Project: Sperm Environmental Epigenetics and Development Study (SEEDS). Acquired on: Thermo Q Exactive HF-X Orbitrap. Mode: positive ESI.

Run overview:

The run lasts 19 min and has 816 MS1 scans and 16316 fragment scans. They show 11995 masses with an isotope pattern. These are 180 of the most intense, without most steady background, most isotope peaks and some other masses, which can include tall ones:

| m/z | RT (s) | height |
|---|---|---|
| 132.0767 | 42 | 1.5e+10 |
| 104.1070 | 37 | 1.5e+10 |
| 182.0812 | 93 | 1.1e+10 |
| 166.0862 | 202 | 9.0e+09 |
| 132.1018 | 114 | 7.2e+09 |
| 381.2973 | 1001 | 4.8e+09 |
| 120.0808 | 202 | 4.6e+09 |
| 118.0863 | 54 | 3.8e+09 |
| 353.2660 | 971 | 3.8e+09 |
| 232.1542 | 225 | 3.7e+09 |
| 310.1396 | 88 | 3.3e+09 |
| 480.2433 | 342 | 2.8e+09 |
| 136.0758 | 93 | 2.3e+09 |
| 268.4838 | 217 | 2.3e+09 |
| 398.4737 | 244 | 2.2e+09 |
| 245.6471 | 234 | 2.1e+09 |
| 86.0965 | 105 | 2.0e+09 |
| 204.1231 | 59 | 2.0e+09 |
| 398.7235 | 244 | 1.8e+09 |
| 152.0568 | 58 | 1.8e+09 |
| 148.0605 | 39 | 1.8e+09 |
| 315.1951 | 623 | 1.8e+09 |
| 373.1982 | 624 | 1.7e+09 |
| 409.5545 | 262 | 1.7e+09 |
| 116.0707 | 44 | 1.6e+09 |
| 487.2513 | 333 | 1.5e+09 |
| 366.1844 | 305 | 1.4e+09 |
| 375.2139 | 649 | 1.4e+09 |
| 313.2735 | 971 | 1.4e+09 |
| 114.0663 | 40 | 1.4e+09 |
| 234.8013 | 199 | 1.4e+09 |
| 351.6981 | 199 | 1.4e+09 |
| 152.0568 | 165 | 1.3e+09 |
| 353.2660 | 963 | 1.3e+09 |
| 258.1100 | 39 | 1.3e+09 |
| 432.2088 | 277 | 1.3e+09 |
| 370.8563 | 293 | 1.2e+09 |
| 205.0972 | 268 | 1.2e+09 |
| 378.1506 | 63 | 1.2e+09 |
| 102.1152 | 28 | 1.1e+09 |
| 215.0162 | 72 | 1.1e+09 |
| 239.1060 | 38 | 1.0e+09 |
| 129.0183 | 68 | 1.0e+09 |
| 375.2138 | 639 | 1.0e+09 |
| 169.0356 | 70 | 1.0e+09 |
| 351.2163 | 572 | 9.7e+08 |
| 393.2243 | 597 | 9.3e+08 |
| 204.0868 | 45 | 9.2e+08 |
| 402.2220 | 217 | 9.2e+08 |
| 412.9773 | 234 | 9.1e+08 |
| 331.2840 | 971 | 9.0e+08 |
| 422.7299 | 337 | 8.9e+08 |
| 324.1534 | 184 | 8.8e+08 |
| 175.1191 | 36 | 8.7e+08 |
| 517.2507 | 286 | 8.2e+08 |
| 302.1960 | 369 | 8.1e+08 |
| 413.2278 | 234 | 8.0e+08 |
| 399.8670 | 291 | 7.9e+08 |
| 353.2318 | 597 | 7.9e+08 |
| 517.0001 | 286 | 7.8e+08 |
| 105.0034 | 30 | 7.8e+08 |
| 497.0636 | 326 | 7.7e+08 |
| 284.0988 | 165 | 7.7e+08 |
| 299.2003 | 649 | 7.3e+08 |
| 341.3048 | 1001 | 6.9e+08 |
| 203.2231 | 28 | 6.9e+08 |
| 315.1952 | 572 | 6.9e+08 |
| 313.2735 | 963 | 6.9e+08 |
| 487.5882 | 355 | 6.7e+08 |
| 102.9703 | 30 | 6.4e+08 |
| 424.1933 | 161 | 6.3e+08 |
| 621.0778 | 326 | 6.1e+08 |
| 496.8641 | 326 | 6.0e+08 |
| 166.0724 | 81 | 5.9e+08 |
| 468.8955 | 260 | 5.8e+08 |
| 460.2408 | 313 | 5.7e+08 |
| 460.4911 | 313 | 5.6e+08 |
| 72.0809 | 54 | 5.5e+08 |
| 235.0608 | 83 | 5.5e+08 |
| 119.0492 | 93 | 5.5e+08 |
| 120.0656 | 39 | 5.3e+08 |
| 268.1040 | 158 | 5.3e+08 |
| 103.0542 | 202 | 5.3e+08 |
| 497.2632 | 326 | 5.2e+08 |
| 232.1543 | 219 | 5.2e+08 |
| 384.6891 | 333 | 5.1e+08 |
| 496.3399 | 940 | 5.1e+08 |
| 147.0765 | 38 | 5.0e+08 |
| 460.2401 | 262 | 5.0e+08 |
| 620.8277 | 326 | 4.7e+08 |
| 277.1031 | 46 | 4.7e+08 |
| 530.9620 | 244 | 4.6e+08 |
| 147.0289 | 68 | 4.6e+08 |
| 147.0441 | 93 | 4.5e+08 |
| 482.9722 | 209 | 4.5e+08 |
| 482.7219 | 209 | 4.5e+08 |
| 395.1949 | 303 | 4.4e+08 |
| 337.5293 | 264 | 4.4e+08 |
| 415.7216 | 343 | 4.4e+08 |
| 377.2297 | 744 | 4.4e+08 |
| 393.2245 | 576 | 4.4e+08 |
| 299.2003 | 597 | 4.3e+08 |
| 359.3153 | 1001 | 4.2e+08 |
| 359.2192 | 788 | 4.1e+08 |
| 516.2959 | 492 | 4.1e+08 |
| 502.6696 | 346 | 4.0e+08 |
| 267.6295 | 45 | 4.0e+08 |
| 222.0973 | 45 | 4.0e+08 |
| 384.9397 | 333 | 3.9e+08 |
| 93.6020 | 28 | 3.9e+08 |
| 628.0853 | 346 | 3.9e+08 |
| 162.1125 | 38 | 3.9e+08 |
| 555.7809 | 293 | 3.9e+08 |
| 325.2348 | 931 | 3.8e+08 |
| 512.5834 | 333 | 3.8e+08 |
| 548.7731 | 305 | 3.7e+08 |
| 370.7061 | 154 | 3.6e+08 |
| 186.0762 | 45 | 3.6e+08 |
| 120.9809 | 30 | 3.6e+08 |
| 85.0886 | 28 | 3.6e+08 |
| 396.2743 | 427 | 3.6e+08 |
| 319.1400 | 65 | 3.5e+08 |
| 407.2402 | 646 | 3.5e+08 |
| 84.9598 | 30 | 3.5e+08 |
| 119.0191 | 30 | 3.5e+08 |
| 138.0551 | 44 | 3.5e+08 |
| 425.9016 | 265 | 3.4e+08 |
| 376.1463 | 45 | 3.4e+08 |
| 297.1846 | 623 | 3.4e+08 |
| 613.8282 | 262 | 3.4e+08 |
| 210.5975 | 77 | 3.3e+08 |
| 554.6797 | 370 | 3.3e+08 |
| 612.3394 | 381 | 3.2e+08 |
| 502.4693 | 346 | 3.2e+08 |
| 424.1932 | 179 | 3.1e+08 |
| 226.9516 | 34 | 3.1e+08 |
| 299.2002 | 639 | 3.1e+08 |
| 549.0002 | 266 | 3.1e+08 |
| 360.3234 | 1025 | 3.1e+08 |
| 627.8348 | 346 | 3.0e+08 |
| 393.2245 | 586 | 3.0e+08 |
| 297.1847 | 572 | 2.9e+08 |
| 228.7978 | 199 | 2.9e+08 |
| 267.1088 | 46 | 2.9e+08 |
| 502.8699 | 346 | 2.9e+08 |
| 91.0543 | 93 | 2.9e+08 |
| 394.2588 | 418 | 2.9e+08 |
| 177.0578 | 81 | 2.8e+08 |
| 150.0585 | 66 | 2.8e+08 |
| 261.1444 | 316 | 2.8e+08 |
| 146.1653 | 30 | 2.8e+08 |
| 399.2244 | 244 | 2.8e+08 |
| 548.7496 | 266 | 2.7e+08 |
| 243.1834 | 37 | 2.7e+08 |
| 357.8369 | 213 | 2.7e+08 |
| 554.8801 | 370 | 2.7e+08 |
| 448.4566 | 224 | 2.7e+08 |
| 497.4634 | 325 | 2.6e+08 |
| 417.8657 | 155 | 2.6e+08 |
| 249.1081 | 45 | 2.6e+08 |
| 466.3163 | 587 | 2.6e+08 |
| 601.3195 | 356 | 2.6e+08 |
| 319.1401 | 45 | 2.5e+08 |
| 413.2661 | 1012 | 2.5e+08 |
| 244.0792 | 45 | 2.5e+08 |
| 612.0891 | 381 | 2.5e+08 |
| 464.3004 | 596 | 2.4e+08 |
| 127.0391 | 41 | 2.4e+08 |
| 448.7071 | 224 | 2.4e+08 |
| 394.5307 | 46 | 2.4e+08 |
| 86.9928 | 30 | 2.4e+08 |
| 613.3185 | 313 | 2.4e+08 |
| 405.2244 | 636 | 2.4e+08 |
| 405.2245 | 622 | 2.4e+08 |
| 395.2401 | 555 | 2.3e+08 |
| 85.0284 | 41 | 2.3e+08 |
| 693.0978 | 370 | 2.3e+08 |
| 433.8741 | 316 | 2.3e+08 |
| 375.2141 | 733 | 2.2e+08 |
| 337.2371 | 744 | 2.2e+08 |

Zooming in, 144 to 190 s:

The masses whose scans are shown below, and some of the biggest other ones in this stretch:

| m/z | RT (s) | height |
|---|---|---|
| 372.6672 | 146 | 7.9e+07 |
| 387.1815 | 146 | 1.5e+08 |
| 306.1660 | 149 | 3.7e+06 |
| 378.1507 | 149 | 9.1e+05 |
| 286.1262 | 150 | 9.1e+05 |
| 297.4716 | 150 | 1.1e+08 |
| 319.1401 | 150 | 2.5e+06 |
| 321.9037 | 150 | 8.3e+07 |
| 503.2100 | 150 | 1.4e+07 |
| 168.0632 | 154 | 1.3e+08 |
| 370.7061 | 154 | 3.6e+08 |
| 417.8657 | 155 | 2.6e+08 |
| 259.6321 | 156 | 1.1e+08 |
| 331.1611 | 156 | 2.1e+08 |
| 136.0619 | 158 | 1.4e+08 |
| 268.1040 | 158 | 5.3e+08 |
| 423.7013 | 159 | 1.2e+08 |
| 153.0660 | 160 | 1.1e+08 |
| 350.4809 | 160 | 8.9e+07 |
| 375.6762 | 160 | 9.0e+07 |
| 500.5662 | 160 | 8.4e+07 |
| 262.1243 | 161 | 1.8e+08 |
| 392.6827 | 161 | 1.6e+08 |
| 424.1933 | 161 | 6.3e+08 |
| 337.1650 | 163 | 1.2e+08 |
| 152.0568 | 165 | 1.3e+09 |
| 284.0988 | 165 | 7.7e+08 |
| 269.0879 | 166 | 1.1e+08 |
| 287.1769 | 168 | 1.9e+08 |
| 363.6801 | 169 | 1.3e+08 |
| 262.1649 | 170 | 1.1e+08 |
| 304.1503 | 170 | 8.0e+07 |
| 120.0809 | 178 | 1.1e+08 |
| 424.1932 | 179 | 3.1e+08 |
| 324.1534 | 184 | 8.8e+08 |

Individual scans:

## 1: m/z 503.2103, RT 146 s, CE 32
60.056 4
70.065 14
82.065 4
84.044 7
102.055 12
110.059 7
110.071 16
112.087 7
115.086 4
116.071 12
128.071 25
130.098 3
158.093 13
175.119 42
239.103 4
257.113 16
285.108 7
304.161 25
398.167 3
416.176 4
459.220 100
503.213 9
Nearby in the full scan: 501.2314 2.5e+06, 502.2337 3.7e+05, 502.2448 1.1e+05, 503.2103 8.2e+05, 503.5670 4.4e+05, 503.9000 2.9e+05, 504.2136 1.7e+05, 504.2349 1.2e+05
Ion formula probably C19H31N6O10+. Estimated probability 0.61.
Assigned peaks:
- 70.065 = C4H8N+
- 84.044 = C4H6NO+
- 102.055 = C4H8NO2+
- 110.071 = C5H8N3+
- 112.087 = C5H10N3+
- 116.071 = C5H10NO2+
- 128.071 = C6H10NO2+
- 158.093 = C6H12N3O2+
- 175.119 = C6H15N4O2+
- 239.103 = C11H15N2O4+
- 257.113 = C11H17N2O5+
- 285.108 = C12H17N2O6+
- 304.161 = C11H22N5O5+ (loss of C8H9NO5)
- 416.176 = C16H26N5O8+ (loss of C3H5NO2)
- 459.220 = C18H31N6O8+ (loss of CO2)
- 503.213 = C19H31N6O10+ precursor

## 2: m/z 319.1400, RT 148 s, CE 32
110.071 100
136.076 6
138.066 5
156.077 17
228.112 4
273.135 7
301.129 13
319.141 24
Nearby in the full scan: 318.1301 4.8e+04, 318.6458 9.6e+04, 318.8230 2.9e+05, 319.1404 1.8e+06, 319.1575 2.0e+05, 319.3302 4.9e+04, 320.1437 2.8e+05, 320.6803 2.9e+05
Tentatively histidyltyrosine, NC(Cc1cnc[nH]1)C(=O)NC(Cc1ccc(O)cc1)C(=O)O or a related isomer (C15H18N4O4, [M+H]+). Estimated probability 0.52. Class: Carboxylic acids and derivatives.
Chance of each structure for C15H18N4O4 [M+H]+:
- histidyltyrosine, NC(Cc1cnc[nH]1)C(=O)NC(Cc1ccc(O)cc1)C(=O)O, p=0.35
- none of these, p=0.65
Assigned peaks:
- 110.071 = C5H8N3+
- 136.076 = C8H10NO+ (loss of C7H9N3O3)
- 138.066 = C6H8N3O+ (loss of C9H11NO3)
- 156.077 = C6H10N3O2+ (loss of C9H9NO2)
- 273.135 = C14H17N4O2+ (loss of CH2O2)
- 301.129 = C15H17N4O3+ (loss of H2O)
- 319.141 = C15H19N4O4+ precursor

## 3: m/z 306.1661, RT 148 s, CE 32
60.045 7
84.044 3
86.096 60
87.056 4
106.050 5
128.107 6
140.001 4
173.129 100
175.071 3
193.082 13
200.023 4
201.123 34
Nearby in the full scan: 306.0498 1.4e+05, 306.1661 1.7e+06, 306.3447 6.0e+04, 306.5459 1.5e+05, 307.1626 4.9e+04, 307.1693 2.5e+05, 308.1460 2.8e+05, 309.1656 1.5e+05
Ion C12H24N3O6+, likely [M+H]+ of C12H23N3O6; structure open. Estimated probability 0.98. Class: Polypeptides.
Chance of each structure for C12H23N3O6 [M+H]+:
- Ser-Leu-Ser, CC(C)CC(NC(=O)C(N)CO)C(=O)NC(CO)C(=O)O, p=0.16
- Ser-Ile-Ser, CCC(C)C(NC(=O)C(N)CO)C(=O)NC(CO)C(=O)O, p=0.04
- none of these, p=0.80
Assigned peaks:
- 60.045 = C2H6NO+
- 86.096 = C5H12N+
- 106.050 = C3H8NO3+
- 128.107 = C7H14NO+ (loss of C5H10N2O5)
- 173.129 = C8H17N2O2+ (loss of C4H7NO4)
- 193.082 = C6H13N2O5+ (loss of C6H11NO)
- 201.123 = C9H17N2O3+ (loss of C3H7NO3)

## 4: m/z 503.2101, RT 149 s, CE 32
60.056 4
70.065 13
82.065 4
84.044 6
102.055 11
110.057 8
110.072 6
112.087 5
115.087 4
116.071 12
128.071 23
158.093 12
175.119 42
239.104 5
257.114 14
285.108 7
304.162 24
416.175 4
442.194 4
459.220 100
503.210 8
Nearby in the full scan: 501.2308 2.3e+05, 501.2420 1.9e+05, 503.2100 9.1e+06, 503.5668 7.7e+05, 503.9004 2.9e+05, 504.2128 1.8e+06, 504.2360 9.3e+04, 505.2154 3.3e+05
Ion formula probably C19H31N6O10+. Estimated probability 0.61.
Assigned peaks:
- 70.065 = C4H8N+
- 82.065 = C5H8N+
- 84.044 = C4H6NO+
- 102.055 = C4H8NO2+
- 110.072 = C5H8N3+
- 112.087 = C5H10N3+
- 116.071 = C5H10NO2+
- 128.071 = C6H10NO2+
- 158.093 = C6H12N3O2+
- 175.119 = C6H15N4O2+
- 239.104 = C12H11N6+
- 257.114 = C11H17N2O5+
- 285.108 = C12H17N2O6+
- 304.162 = C11H22N5O5+ (loss of C8H9NO5)
- 459.220 = C18H31N6O8+ (loss of CO2)
- 503.210 = C19H31N6O10+ precursor

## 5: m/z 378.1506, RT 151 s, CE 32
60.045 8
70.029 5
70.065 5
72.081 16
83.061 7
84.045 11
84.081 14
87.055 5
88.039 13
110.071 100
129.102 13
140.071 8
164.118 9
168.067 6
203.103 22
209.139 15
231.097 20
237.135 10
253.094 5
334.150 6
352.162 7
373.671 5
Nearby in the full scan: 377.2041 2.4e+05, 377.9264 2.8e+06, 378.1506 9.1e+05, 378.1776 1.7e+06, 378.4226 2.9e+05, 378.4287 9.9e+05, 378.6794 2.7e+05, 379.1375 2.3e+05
Ion C14H24N3O9+, likely [M+H]+ of C14H23N3O9; structure open. Estimated probability 0.98.
Assigned peaks:
- 60.045 = C2H6NO+
- 70.029 = C3H4NO+
- 70.065 = C4H8N+
- 72.081 = C4H10N+
- 83.061 = C4H7N2+
- 84.045 = C4H6NO+
- 84.081 = C5H10N+
- 87.055 = C3H7N2O+
- 88.039 = C3H6NO2+
- 110.071 = C5H8N3+
- 129.102 = C6H13N2O+
- 140.071 = C7H10NO2+
- 164.118 = C9H14N3+
- 168.067 = C8H10NO3+
- 203.103 = C8H15N2O4+ (loss of C6H9NO5)
- 209.139 = C9H21O5+ (loss of C5H3N3O4)
- 231.097 = C9H15N2O5+ (loss of C5H9NO4)

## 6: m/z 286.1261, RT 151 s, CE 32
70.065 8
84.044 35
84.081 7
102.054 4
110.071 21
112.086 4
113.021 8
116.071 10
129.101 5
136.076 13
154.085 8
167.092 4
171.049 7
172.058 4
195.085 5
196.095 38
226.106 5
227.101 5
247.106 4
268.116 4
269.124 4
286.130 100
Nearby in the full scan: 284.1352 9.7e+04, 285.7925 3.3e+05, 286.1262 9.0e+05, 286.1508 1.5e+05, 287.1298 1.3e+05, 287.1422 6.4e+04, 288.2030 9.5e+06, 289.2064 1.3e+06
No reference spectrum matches. No confident formula. Losses from the precursor: H2O to 268.116, C2H4O2 to 226.106. Low-mass fragments fit 167.092 C6H15O5+, 136.076 C8H10NO+, 116.071 C5H10NO2+, 110.071 C5H8N3+, 84.081 C5H10N+, 84.044 C4H6NO+, 70.065 C4H8N+.

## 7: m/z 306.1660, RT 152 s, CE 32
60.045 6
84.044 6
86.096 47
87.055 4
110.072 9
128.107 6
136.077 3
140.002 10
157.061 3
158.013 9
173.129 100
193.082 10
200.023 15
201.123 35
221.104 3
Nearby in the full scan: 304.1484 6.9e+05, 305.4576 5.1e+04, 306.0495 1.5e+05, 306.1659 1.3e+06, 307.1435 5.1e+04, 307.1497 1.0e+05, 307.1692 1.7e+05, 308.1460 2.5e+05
Ion C12H24N3O6+, likely [M+H]+ of C12H23N3O6; structure open. Estimated probability 0.95. Class: Polypeptides.
Chance of each structure for C12H23N3O6 [M+H]+:
- Ser-Leu-Ser, CC(C)CC(NC(=O)C(N)CO)C(=O)NC(CO)C(=O)O, p=0.16
- Ser-Ile-Ser, CCC(C)C(NC(=O)C(N)CO)C(=O)NC(CO)C(=O)O, p=0.04
- none of these, p=0.80
Assigned peaks:
- 60.045 = C2H6NO+
- 84.044 = C4H6NO+
- 86.096 = C5H12N+
- 87.055 = C3H7N2O+
- 110.072 = C5H8N3+ (loss of C7H16O6)
- 128.107 = C7H14NO+ (loss of C5H10N2O5)
- 173.129 = C8H17N2O2+ (loss of C4H7NO4)
- 193.082 = C6H13N2O5+ (loss of C6H11NO)
- 201.123 = C9H17N2O3+ (loss of C3H7NO3)

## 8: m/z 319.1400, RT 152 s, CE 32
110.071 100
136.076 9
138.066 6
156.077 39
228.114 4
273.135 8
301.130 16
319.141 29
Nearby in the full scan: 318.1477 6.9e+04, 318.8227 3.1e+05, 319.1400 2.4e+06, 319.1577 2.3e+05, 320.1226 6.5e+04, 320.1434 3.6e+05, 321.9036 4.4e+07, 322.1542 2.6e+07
[M+H]+ of C15H18N4O4; probably YH dipeptide, NC(Cc1ccc(O)cc1)C(=O)NC(Cc1cnc[nH]1)C(=O)O or a near isomer. Estimated probability 0.76. Class: Carboxylic acids and derivatives.
Assigned peaks:
- 110.071 = C5H8N3+
- 136.076 = C8H10NO+ (loss of C7H9N3O3)
- 138.066 = C6H8N3O+ (loss of C9H11NO3)
- 156.077 = C6H10N3O2+ (loss of C9H9NO2)
- 273.135 = C14H17N4O2+ (loss of CH2O2)
- 301.130 = C15H17N4O3+ (loss of H2O)
- 319.141 = C15H19N4O4+ precursor

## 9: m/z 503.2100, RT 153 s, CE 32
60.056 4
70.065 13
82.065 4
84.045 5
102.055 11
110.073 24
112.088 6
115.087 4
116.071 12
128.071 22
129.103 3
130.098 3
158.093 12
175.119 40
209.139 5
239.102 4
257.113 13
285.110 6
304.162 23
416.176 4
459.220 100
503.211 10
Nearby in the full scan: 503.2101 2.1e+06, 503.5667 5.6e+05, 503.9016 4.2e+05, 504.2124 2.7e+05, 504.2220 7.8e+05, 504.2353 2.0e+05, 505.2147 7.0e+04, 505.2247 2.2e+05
Ion formula probably C19H31N6O10+. Estimated probability 0.61.
Assigned peaks:
- 70.065 = C4H8N+
- 82.065 = C5H8N+
- 84.045 = C4H6NO+
- 102.055 = C4H8NO2+
- 112.088 = C5H10N3+
- 116.071 = C5H10NO2+
- 128.071 = C6H10NO2+
- 158.093 = C6H12N3O2+
- 175.119 = C6H15N4O2+
- 209.139 = C9H21O5+
- 257.113 = C11H17N2O5+
- 304.162 = C11H22N5O5+ (loss of C8H9NO5)
- 459.220 = C18H31N6O8+ (loss of CO2)
- 503.211 = C19H31N6O10+ precursor

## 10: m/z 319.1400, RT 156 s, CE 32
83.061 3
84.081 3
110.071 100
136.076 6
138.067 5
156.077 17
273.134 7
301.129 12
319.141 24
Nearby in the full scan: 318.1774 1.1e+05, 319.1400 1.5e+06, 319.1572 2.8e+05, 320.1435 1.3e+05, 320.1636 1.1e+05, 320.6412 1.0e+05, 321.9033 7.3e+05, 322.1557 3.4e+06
Tentatively histidyltyrosine, NC(Cc1cnc[nH]1)C(=O)NC(Cc1ccc(O)cc1)C(=O)O or a related isomer (C15H18N4O4, [M+H]+). Estimated probability 0.52. Class: Carboxylic acids and derivatives.
Chance of each structure for C15H18N4O4 [M+H]+:
- histidyltyrosine, NC(Cc1cnc[nH]1)C(=O)NC(Cc1ccc(O)cc1)C(=O)O, p=0.35
- none of these, p=0.65
Assigned peaks:
- 110.071 = C5H8N3+
- 136.076 = C8H10NO+ (loss of C7H9N3O3)
- 138.067 = C6H8N3O+ (loss of C9H11NO3)
- 156.077 = C6H10N3O2+ (loss of C9H9NO2)
- 273.134 = C14H17N4O2+ (loss of CH2O2)
- 301.129 = C15H17N4O3+ (loss of H2O)
- 319.141 = C15H19N4O4+ precursor

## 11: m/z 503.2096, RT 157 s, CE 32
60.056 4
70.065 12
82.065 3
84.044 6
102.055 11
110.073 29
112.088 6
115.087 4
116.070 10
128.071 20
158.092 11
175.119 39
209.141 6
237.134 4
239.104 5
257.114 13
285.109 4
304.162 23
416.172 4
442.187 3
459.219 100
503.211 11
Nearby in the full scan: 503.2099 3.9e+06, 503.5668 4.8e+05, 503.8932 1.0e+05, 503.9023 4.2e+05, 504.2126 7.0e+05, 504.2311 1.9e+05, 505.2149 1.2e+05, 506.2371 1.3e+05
Ion formula probably C19H31N6O10+. Estimated probability 0.61.
Assigned peaks:
- 70.065 = C4H8N+
- 84.044 = C4H6NO+
- 102.055 = C4H8NO2+
- 112.088 = C5H10N3+
- 116.070 = C5H10NO2+
- 128.071 = C6H10NO2+
- 158.092 = C6H12N3O2+
- 175.119 = C6H15N4O2+
- 239.104 = C12H11N6+
- 257.114 = C11H17N2O5+
- 285.109 = C12H17N2O6+
- 304.162 = C11H22N5O5+ (loss of C8H9NO5)
- 459.219 = C18H31N6O8+ (loss of CO2)
- 503.211 = C19H31N6O10+ precursor

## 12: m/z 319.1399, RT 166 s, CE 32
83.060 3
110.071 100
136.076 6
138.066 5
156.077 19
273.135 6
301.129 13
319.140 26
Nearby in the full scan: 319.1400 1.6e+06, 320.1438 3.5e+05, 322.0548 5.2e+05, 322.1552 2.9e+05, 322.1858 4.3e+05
[M+H]+ of C15H18N4O4; probably YH dipeptide, NC(Cc1ccc(O)cc1)C(=O)NC(Cc1cnc[nH]1)C(=O)O or a near isomer. Estimated probability 0.75. Class: Carboxylic acids and derivatives.
Assigned peaks:
- 110.071 = C5H8N3+
- 136.076 = C8H10NO+ (loss of C7H9N3O3)
- 138.066 = C6H8N3O+ (loss of C9H11NO3)
- 156.077 = C6H10N3O2+ (loss of C9H9NO2)
- 273.135 = C14H17N4O2+ (loss of CH2O2)
- 301.129 = C15H17N4O3+ (loss of H2O)
- 319.140 = C15H19N4O4+ precursor

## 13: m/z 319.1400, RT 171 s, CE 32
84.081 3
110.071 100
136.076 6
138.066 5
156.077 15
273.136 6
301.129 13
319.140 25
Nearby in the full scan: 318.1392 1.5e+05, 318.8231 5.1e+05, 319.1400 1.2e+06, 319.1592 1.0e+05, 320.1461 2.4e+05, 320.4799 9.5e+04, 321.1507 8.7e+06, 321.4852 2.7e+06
Tentatively histidyltyrosine, NC(Cc1cnc[nH]1)C(=O)NC(Cc1ccc(O)cc1)C(=O)O or a related isomer (C15H18N4O4, [M+H]+). Estimated probability 0.52. Class: Carboxylic acids and derivatives.
Chance of each structure for C15H18N4O4 [M+H]+:
- histidyltyrosine, NC(Cc1cnc[nH]1)C(=O)NC(Cc1ccc(O)cc1)C(=O)O, p=0.35
- none of these, p=0.65
Assigned peaks:
- 110.071 = C5H8N3+
- 136.076 = C8H10NO+ (loss of C7H9N3O3)
- 138.066 = C6H8N3O+ (loss of C9H11NO3)
- 156.077 = C6H10N3O2+ (loss of C9H9NO2)
- 301.129 = C15H17N4O3+ (loss of H2O)
- 319.140 = C15H19N4O4+ precursor

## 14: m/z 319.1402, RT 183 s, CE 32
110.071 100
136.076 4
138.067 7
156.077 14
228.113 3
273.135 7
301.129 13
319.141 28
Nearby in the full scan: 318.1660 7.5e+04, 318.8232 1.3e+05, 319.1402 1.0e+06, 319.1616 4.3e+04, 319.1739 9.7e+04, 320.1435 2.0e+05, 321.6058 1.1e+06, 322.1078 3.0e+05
[M+H]+ of C15H18N4O4; probably YH dipeptide, NC(Cc1ccc(O)cc1)C(=O)NC(Cc1cnc[nH]1)C(=O)O or a near isomer. Estimated probability 0.75. Class: Carboxylic acids and derivatives.
Assigned peaks:
- 110.071 = C5H8N3+
- 138.067 = C6H8N3O+ (loss of C9H11NO3)
- 156.077 = C6H10N3O2+ (loss of C9H9NO2)
- 273.135 = C14H17N4O2+ (loss of CH2O2)
- 301.129 = C15H17N4O3+ (loss of H2O)
- 319.141 = C15H19N4O4+ precursor

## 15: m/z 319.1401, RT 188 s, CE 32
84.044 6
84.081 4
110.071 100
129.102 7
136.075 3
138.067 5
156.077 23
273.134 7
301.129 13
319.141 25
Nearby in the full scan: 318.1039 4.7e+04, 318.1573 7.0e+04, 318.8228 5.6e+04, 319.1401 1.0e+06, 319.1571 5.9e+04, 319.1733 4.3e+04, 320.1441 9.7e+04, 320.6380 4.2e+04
Tentatively histidyltyrosine, NC(Cc1cnc[nH]1)C(=O)NC(Cc1ccc(O)cc1)C(=O)O or a related isomer (C15H18N4O4, [M+H]+). Estimated probability 0.52. Class: Carboxylic acids and derivatives.
Chance of each structure for C15H18N4O4 [M+H]+:
- histidyltyrosine, NC(Cc1cnc[nH]1)C(=O)NC(Cc1ccc(O)cc1)C(=O)O, p=0.35
- none of these, p=0.65
Assigned peaks:
- 84.044 = C4H6NO+
- 84.081 = C5H10N+
- 110.071 = C5H8N3+
- 129.102 = C6H13N2O+ (loss of C9H6N2O3)
- 138.067 = C6H8N3O+ (loss of C9H11NO3)
- 156.077 = C6H10N3O2+ (loss of C9H9NO2)
- 273.134 = C14H17N4O2+ (loss of CH2O2)
- 301.129 = C15H17N4O3+ (loss of H2O)
- 319.141 = C15H19N4O4+ precursor

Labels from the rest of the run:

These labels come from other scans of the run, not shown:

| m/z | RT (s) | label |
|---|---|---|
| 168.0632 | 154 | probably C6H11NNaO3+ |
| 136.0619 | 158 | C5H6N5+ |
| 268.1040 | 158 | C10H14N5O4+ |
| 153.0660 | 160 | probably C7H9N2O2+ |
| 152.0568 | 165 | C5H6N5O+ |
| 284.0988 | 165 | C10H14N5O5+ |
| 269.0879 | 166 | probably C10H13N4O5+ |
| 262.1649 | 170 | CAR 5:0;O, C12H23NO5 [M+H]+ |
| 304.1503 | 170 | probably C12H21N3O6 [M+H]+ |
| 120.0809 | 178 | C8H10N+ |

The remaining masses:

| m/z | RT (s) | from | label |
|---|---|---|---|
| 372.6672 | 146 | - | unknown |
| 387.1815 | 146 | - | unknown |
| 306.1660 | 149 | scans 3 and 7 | probably C12H23N3O6 [M+H]+ |
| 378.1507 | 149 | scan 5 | probably C14H23N3O9 [M+H]+ |
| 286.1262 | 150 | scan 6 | unknown |
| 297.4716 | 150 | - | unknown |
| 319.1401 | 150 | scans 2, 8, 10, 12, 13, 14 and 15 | likely YH dipeptide or an isomer, C15H18N4O4 [M+H]+ |
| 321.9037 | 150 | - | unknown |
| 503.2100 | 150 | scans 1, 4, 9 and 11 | tentatively C19H31N6O10+ |
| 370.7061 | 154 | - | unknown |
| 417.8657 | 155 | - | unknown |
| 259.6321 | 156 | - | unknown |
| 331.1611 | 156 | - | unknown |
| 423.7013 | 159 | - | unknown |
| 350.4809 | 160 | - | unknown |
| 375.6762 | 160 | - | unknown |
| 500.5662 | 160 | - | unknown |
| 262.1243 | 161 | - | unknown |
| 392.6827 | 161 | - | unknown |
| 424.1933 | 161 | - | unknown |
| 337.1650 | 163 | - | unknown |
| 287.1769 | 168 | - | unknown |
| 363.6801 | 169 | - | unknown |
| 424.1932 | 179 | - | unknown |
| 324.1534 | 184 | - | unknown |